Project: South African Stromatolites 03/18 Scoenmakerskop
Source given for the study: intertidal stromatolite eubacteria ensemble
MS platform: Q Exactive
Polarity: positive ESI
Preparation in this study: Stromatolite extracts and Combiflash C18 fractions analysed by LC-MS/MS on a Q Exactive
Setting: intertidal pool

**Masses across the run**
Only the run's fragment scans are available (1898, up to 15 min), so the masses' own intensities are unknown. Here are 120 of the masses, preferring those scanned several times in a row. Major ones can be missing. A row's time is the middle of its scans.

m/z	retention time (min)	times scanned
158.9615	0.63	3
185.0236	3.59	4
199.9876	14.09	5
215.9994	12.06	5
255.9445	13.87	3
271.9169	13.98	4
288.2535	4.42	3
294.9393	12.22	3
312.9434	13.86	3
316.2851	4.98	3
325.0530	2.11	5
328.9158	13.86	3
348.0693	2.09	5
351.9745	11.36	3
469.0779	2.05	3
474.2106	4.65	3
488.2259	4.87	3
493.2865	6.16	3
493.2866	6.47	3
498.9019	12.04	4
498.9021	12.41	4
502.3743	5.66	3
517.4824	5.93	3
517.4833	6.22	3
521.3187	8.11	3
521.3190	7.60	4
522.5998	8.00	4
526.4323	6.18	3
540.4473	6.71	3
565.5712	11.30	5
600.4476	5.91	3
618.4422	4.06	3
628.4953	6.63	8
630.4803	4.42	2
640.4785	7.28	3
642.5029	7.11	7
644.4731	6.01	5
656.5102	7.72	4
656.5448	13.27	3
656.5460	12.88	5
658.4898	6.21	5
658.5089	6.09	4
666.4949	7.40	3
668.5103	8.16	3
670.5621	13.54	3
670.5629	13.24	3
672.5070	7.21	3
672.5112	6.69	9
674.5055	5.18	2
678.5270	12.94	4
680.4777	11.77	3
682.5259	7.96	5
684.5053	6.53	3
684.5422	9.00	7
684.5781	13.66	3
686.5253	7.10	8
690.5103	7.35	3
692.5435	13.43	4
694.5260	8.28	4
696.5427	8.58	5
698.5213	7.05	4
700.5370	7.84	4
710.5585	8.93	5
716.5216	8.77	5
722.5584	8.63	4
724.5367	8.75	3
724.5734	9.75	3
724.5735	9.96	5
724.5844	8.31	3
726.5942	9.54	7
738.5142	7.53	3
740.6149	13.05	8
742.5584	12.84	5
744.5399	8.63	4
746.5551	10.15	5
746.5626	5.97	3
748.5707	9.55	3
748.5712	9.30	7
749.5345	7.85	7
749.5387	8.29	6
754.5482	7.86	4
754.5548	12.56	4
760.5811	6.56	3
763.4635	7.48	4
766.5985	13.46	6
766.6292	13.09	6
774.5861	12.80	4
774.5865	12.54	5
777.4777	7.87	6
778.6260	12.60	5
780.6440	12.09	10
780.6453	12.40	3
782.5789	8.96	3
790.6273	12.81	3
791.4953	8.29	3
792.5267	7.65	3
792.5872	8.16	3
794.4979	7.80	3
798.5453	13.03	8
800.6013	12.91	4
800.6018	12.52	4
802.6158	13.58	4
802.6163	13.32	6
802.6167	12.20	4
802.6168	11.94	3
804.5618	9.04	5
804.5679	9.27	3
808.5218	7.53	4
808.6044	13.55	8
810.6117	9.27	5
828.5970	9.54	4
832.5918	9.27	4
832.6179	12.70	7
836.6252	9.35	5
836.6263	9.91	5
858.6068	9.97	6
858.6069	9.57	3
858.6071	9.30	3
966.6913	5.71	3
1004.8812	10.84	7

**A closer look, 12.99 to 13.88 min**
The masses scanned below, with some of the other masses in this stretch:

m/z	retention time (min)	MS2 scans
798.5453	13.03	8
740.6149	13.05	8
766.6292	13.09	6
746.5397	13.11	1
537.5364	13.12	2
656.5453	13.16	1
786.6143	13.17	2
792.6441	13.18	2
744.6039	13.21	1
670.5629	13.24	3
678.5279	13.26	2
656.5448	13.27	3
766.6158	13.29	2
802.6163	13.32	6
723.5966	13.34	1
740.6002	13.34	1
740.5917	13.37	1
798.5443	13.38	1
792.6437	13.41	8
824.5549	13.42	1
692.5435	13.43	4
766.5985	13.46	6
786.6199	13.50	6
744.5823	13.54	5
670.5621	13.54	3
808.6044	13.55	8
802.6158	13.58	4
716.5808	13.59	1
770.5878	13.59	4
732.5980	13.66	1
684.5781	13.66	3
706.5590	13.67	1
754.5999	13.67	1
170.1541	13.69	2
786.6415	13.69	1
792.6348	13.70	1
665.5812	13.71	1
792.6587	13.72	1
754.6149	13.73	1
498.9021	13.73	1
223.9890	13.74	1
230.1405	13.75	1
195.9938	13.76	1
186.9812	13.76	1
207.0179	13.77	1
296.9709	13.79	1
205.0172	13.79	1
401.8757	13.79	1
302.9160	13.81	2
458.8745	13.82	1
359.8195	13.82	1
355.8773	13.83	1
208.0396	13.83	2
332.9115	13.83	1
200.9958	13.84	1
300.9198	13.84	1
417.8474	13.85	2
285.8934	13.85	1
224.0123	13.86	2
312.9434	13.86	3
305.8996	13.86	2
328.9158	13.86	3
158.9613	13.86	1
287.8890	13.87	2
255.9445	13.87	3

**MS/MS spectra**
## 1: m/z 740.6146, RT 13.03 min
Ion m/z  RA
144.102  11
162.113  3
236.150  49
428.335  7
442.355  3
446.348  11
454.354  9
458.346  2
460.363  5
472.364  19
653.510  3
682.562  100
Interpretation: Small ions: 144.102 C7H14NO2+. Formula candidates: C42H82N3O7+ 0.17. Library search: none.

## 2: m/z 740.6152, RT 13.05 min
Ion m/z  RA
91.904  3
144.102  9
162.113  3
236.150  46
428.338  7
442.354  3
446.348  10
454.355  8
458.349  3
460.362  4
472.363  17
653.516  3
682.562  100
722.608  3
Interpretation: Small ions: 144.102 C7H14NO2+. Formula candidates: C42H82N3O7+ 0.21. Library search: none.

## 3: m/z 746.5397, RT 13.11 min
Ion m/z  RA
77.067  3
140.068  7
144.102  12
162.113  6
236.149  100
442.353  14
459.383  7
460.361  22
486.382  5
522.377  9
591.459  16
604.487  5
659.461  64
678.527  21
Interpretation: Small ions: 162.113 C7H16NO3+, 144.102 C7H14NO2+. Formula: undetermined. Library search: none.

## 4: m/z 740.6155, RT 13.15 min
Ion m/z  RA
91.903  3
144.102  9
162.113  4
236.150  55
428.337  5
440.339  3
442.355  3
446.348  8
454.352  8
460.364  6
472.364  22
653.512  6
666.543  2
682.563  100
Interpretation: Small ions: 144.102 C7H14NO2+. Formula candidates: C42H82N3O7+ 0.11. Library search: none.

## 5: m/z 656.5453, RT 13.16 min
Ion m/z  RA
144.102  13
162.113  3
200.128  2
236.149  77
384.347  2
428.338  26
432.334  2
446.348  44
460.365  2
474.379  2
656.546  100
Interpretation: Fragment formulas: 446.348 C24H48NO6+, 428.338 C24H46NO5+, 236.149 C10H22NO5+, 144.102 C7H14NO2+. Lipid: DGTS 28:0 (C38H73NO7, [M+H]+). Sum composition; the individual chains are not resolved.

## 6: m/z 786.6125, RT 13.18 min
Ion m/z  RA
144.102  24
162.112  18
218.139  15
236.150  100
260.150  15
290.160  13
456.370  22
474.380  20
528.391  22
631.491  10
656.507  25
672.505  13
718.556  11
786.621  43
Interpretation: Small ions: 144.102 C7H14NO2+. Formula: undetermined. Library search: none.

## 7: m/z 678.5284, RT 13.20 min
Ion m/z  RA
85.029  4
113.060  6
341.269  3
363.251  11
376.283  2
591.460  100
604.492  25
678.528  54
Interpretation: Tentative composition C38H73NNaO7+.

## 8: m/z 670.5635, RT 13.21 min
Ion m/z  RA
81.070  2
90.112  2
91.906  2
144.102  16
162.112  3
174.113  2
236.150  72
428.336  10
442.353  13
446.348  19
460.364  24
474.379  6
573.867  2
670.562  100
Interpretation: Assigned product ions: 460.364 C25H50NO6+, 446.348 C24H48NO6+, 442.353 C25H48NO5+, 428.336 C24H46NO5+, 236.150 C10H22NO5+, 144.102 C7H14NO2+. DGTS or DGTA betaine lipid; DGTS 29:0; C39H75NO7; [M+H]+.

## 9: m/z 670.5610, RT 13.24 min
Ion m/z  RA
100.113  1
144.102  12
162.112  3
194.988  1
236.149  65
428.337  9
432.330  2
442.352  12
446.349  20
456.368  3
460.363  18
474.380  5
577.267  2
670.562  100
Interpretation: Fragment formulas: 460.363 C25H50NO6+, 446.349 C24H48NO6+, 236.149 C10H22NO5+. [M+H]+ of DGTS 29:0, C39H75NO7 (rule-based lipid annotation). Sum composition; the individual chains are not resolved.

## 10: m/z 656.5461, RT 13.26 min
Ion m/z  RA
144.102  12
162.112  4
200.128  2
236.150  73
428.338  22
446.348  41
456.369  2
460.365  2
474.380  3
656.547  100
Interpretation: Fragments: 446.348 C24H48NO6+, 236.150 C10H22NO5+. Lipid: DGTS 28:0 (C38H73NO7, [M+H]+). Sum composition; the individual chains are not resolved.

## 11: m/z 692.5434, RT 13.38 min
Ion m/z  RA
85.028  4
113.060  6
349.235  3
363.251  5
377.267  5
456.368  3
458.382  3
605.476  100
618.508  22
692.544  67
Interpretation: Tentative composition C39H75NNaO7+.

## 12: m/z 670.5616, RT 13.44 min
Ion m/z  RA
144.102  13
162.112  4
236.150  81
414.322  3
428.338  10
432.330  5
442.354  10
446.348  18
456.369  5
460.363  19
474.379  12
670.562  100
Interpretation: Fragment formulas: 460.363 C25H50NO6+, 446.348 C24H48NO6+, 236.150 C10H22NO5+. Lipid: DGTS 29:0 (C39H75NO7, [M+H]+). Only the total of carbons and double bonds is known.

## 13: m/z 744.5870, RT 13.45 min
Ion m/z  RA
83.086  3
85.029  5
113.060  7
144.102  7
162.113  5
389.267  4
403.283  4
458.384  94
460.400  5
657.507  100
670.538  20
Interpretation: Small ions: 162.113 C7H16NO3+, 144.102 C7H14NO2+, 113.060 C6H9O2+. Formula: undetermined. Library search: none.

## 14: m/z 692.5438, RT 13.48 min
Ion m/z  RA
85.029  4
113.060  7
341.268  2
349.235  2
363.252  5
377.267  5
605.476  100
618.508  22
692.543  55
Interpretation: Tentative composition C39H75NNaO7+.

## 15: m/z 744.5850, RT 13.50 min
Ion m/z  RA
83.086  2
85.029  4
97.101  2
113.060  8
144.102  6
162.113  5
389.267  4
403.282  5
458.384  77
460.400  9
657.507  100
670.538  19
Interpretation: Small ions: 144.102 C7H14NO2+, 113.060 C6H9O2+. Formula: undetermined. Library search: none.

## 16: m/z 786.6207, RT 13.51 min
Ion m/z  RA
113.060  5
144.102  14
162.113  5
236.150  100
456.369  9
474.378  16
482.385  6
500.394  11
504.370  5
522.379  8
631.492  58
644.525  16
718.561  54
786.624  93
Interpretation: Fragment formulas: 631.492 C39H67O6+, 236.150 C10H22NO5+. Fragments are those of a DGTS or DGTA betaine lipid. Mass fits DGTS 38:5, C48H83NO7, as [M+H]+.

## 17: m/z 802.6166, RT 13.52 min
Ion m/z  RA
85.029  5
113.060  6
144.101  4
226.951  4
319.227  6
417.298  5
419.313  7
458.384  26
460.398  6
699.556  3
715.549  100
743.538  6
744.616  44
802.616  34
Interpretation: Assigned product ions: 458.384 C26H52NO5+, 419.313 C24H44NaO4+, 319.227 C20H31O3+, 113.060 C6H9O2+. Tentative composition C46H85NNaO8+.

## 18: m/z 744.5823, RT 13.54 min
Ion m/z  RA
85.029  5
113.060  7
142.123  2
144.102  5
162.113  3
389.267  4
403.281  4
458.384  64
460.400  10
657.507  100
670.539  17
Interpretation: Small ions: 113.060 C6H9O2+, 85.029 C4H5O2+. Formula: undetermined. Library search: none.

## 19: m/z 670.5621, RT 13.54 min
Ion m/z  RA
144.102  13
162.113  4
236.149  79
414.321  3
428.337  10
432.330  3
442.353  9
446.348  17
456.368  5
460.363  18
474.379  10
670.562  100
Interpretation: Fragments: 474.379 C26H52NO6+, 460.363 C25H50NO6+, 446.348 C24H48NO6+, 428.337 C24H46NO5+, 236.149 C10H22NO5+, 144.102 C7H14NO2+. DGTS or DGTA betaine lipid; DGTS 29:0; C39H75NO7; [M+H]+. Only the total of carbons and double bonds is known.

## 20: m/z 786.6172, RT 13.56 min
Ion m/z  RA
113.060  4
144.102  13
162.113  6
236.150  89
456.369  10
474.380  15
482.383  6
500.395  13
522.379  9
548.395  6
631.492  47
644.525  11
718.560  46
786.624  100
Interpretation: Small ions: 162.113 C7H16NO3+, 144.102 C7H14NO2+. Formula: undetermined. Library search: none.

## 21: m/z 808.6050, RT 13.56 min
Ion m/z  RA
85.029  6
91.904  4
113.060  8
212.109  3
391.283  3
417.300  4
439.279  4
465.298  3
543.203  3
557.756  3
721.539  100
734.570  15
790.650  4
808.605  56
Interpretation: Elutes with scan 16, and together they fit one molecule, C48H83NO7, as [M+H]+ there and [M+Na]+ here. Going by this scan only: Small ions: 113.060 C6H9O2+, 85.029 C4H5O2+. Formula: undetermined. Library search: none.

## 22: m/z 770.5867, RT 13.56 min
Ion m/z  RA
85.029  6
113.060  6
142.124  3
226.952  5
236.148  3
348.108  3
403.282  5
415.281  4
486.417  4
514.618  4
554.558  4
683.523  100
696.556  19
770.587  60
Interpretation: Small ions: 113.060 C6H9O2+, 85.029 C4H5O2+. Formula: undetermined. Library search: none.

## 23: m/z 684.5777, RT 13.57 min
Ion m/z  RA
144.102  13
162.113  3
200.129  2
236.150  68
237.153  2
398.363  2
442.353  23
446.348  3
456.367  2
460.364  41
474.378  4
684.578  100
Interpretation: Peaks explained: 460.364 C25H50NO6+, 236.150 C10H22NO5+. DGTS or DGTA betaine lipid; DGTS 30:0; C40H77NO7; [M+H]+.

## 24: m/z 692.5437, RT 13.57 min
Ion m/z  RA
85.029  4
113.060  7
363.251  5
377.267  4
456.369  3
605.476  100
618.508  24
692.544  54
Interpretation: Tentative composition C39H75NNaO7+.

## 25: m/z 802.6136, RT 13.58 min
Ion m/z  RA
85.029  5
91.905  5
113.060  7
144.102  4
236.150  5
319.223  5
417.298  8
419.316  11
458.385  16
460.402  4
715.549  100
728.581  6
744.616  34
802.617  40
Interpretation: Assigned ions: 744.616 C46H82NO6+, 458.385 C26H52NO5+. Tentative composition C46H85NNaO8+.

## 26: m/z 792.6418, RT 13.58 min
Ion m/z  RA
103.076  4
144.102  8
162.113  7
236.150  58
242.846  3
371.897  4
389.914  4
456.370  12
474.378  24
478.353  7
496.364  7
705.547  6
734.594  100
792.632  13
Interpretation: Small ions: 162.113 C7H16NO3+, 144.102 C7H14NO2+. Formula: undetermined. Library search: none.

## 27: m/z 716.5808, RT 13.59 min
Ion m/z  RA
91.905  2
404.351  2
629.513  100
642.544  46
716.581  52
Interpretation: Formula candidates: C44H78NO6+ 0.17. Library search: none.

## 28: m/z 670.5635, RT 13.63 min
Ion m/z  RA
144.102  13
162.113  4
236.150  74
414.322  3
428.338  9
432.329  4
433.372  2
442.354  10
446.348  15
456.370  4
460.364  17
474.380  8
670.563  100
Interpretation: Assigned ions: 460.364 C25H50NO6+, 446.348 C24H48NO6+, 442.354 C25H48NO5+, 428.338 C24H46NO5+, 236.150 C10H22NO5+, 144.102 C7H14NO2+. Level 3: DGTS 29:0 | C39H75NO7 | [M+H]+. Sum composition; the individual chains are not resolved.

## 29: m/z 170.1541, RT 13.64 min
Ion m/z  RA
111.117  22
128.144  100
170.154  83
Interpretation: Fragment formulas: 128.144 C8H18N+, 111.117 C8H15+. C10H20NO+; most likely C10H19NO as [M+H]+. No structure assigned.

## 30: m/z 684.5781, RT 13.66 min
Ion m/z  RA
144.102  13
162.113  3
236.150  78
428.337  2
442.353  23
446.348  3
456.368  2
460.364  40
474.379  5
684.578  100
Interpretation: Fragments: 460.364 C25H50NO6+, 236.150 C10H22NO5+. DGTS 30:0, C40H77NO7, [M+H]+; DGTS or DGTA betaine lipid by its class-specific fragments. Only the total of carbons and double bonds is known.

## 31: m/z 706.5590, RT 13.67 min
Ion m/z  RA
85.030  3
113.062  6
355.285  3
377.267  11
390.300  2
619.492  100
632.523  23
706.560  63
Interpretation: Comes out with scan 23, and together they fit one molecule, C40H77NO7, as [M+H]+ there and [M+Na]+ here. The ion is then C40H77NNaO7+.

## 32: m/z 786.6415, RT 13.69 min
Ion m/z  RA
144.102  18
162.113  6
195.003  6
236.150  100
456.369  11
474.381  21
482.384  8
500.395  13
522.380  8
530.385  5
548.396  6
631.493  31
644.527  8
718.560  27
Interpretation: Small ions: 162.113 C7H16NO3+, 144.102 C7H14NO2+. Formula: undetermined. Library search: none.

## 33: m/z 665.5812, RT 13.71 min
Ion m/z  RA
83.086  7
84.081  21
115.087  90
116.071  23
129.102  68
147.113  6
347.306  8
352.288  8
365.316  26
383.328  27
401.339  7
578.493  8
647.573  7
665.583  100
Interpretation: C40H77N2O5+; most likely C40H76N2O5 as [M+H]+. No structure assigned. Likely class: Carboxylic acids and derivatives.
Candidates for C40H76N2O5 [M+H]+, with the chance of each: CCCCCCCCC=CCCCCCCCC(=O)OC(CCCCCCCC)CCCCCCCC(=O)NC(CCCN)C(=O)O: 0.07 | CCCCCCCCCCCCCC(CC(=O)NC(CCCN)C(=O)O)OC(=O)CCCCCCCCCC1CC1CCCCCC: 0.06 | CCCCCCCCC=CCCCCCCCC(=O)OC(CCCCCCCCCCCCCC)CC(=O)NC(CCCN)C(=O)O (in silico): 0.06 | not listed: 0.81

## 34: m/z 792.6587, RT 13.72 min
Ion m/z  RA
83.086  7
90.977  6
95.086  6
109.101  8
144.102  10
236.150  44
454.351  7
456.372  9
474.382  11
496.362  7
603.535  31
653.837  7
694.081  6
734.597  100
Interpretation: Small ions: 144.102 C7H14NO2+, 109.101 C8H13+, 95.086 C7H11+, 83.086 C6H11+. Formula: undetermined. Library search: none.

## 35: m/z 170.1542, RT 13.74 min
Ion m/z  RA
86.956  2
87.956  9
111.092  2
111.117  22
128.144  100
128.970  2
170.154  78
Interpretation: Losses from the precursor: C2H2O to 128.144. C10H20NO+; most likely C10H19NO as [M+H]+. No structure assigned.

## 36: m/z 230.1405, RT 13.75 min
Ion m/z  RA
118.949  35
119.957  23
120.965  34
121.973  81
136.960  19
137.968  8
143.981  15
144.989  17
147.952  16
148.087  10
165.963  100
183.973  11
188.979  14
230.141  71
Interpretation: Tentative composition C12H16N5+. This spectrum alone may not be enough to confirm it. Some main peaks are unassigned, so the spectrum may be mixed.

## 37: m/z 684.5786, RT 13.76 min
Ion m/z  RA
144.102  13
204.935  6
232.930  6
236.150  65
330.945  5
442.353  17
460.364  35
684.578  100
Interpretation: Assigned product ions: 460.364 C25H50NO6+, 236.150 C10H22NO5+. Fragments are those of a DGTS or DGTA betaine lipid. Mass fits DGTS 30:0, C40H77NO7, as [M+H]+.

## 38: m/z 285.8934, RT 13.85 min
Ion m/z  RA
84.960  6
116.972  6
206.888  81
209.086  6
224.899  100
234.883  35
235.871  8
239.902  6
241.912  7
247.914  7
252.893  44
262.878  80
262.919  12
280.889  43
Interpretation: Reads as inorganic or metal-containing ion.

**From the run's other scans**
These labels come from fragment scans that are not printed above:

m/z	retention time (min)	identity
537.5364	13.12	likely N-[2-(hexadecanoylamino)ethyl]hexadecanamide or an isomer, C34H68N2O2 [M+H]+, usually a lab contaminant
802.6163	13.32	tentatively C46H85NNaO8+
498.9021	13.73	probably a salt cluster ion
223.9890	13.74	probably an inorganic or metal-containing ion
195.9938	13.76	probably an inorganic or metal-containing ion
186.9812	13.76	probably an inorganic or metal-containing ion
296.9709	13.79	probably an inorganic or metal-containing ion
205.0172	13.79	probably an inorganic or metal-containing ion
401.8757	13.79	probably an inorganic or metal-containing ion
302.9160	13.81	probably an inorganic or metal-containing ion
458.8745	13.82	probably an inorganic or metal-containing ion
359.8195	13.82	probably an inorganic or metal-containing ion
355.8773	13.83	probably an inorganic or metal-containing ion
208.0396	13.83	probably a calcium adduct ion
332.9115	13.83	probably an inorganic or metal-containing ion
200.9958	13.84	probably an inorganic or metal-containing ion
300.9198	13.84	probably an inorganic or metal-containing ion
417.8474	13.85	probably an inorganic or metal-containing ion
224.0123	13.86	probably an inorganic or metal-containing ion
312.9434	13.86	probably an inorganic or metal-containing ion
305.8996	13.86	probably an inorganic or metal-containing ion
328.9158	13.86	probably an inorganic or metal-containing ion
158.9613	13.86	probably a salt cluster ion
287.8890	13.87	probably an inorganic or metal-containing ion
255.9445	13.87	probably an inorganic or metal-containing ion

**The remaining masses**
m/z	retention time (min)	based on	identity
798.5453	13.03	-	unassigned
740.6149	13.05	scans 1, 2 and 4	unassigned
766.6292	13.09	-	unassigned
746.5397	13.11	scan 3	unassigned
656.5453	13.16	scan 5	DGTS 28:0, C38H73NO7 [M+H]+
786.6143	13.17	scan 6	unassigned
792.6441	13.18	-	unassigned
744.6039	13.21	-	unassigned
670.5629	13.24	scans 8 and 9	DGTS 29:0, C39H75NO7 [M+H]+
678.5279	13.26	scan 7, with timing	probably [M+Na]+ of the molecule that gives 656.5448 (DGTS 28:0)
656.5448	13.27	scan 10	DGTS 28:0, C38H73NO7 [M+H]+
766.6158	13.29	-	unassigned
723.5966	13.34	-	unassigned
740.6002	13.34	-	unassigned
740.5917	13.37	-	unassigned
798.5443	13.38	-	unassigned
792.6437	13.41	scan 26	unassigned
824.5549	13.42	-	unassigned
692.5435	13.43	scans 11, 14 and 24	tentatively C39H75NNaO7+
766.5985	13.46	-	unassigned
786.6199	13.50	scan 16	DGTS 38:5, C48H83NO7 [M+H]+
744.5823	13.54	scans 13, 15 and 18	unassigned
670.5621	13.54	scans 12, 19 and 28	DGTS 29:0, C39H75NO7 [M+H]+
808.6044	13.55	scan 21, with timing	probably [M+Na]+ of the molecule that gives 786.6199 (DGTS 38:5)
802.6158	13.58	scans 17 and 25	tentatively C46H85NNaO8+
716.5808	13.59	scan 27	unassigned
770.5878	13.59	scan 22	unassigned
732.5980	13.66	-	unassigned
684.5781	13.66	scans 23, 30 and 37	DGTS 30:0, C40H77NO7 [M+H]+
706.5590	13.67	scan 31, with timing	probably [M+Na]+ of the molecule that gives 684.5781 (DGTS 30:0)
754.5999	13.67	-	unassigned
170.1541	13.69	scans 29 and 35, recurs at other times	probably C10H19NO [M+H]+ (perhaps background, or a peak's tail)
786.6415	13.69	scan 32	unassigned
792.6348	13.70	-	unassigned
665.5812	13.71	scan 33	probably C40H76N2O5 [M+H]+
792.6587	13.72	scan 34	unassigned
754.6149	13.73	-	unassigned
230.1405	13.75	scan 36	tentatively C12H16N5+ (the spectrum may be mixed)
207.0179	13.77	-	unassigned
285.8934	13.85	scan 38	probably an inorganic or metal-containing ion

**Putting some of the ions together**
- At 13.27 min, 2 masses probably come from one molecule, DGTS 28:0 (C38H73NO7): 656.5448 [M+H]+ and 678.5279 [M+Na]+.
- At 13.50 min, 2 masses probably come from one molecule, DGTS 38:5 (C48H83NO7): 786.6199 [M+H]+ and 808.6044 [M+Na]+.
- At 13.66 min, 2 masses probably come from one molecule, DGTS 30:0 (C40H77NO7): 684.5781 [M+H]+ and 706.5590 [M+Na]+.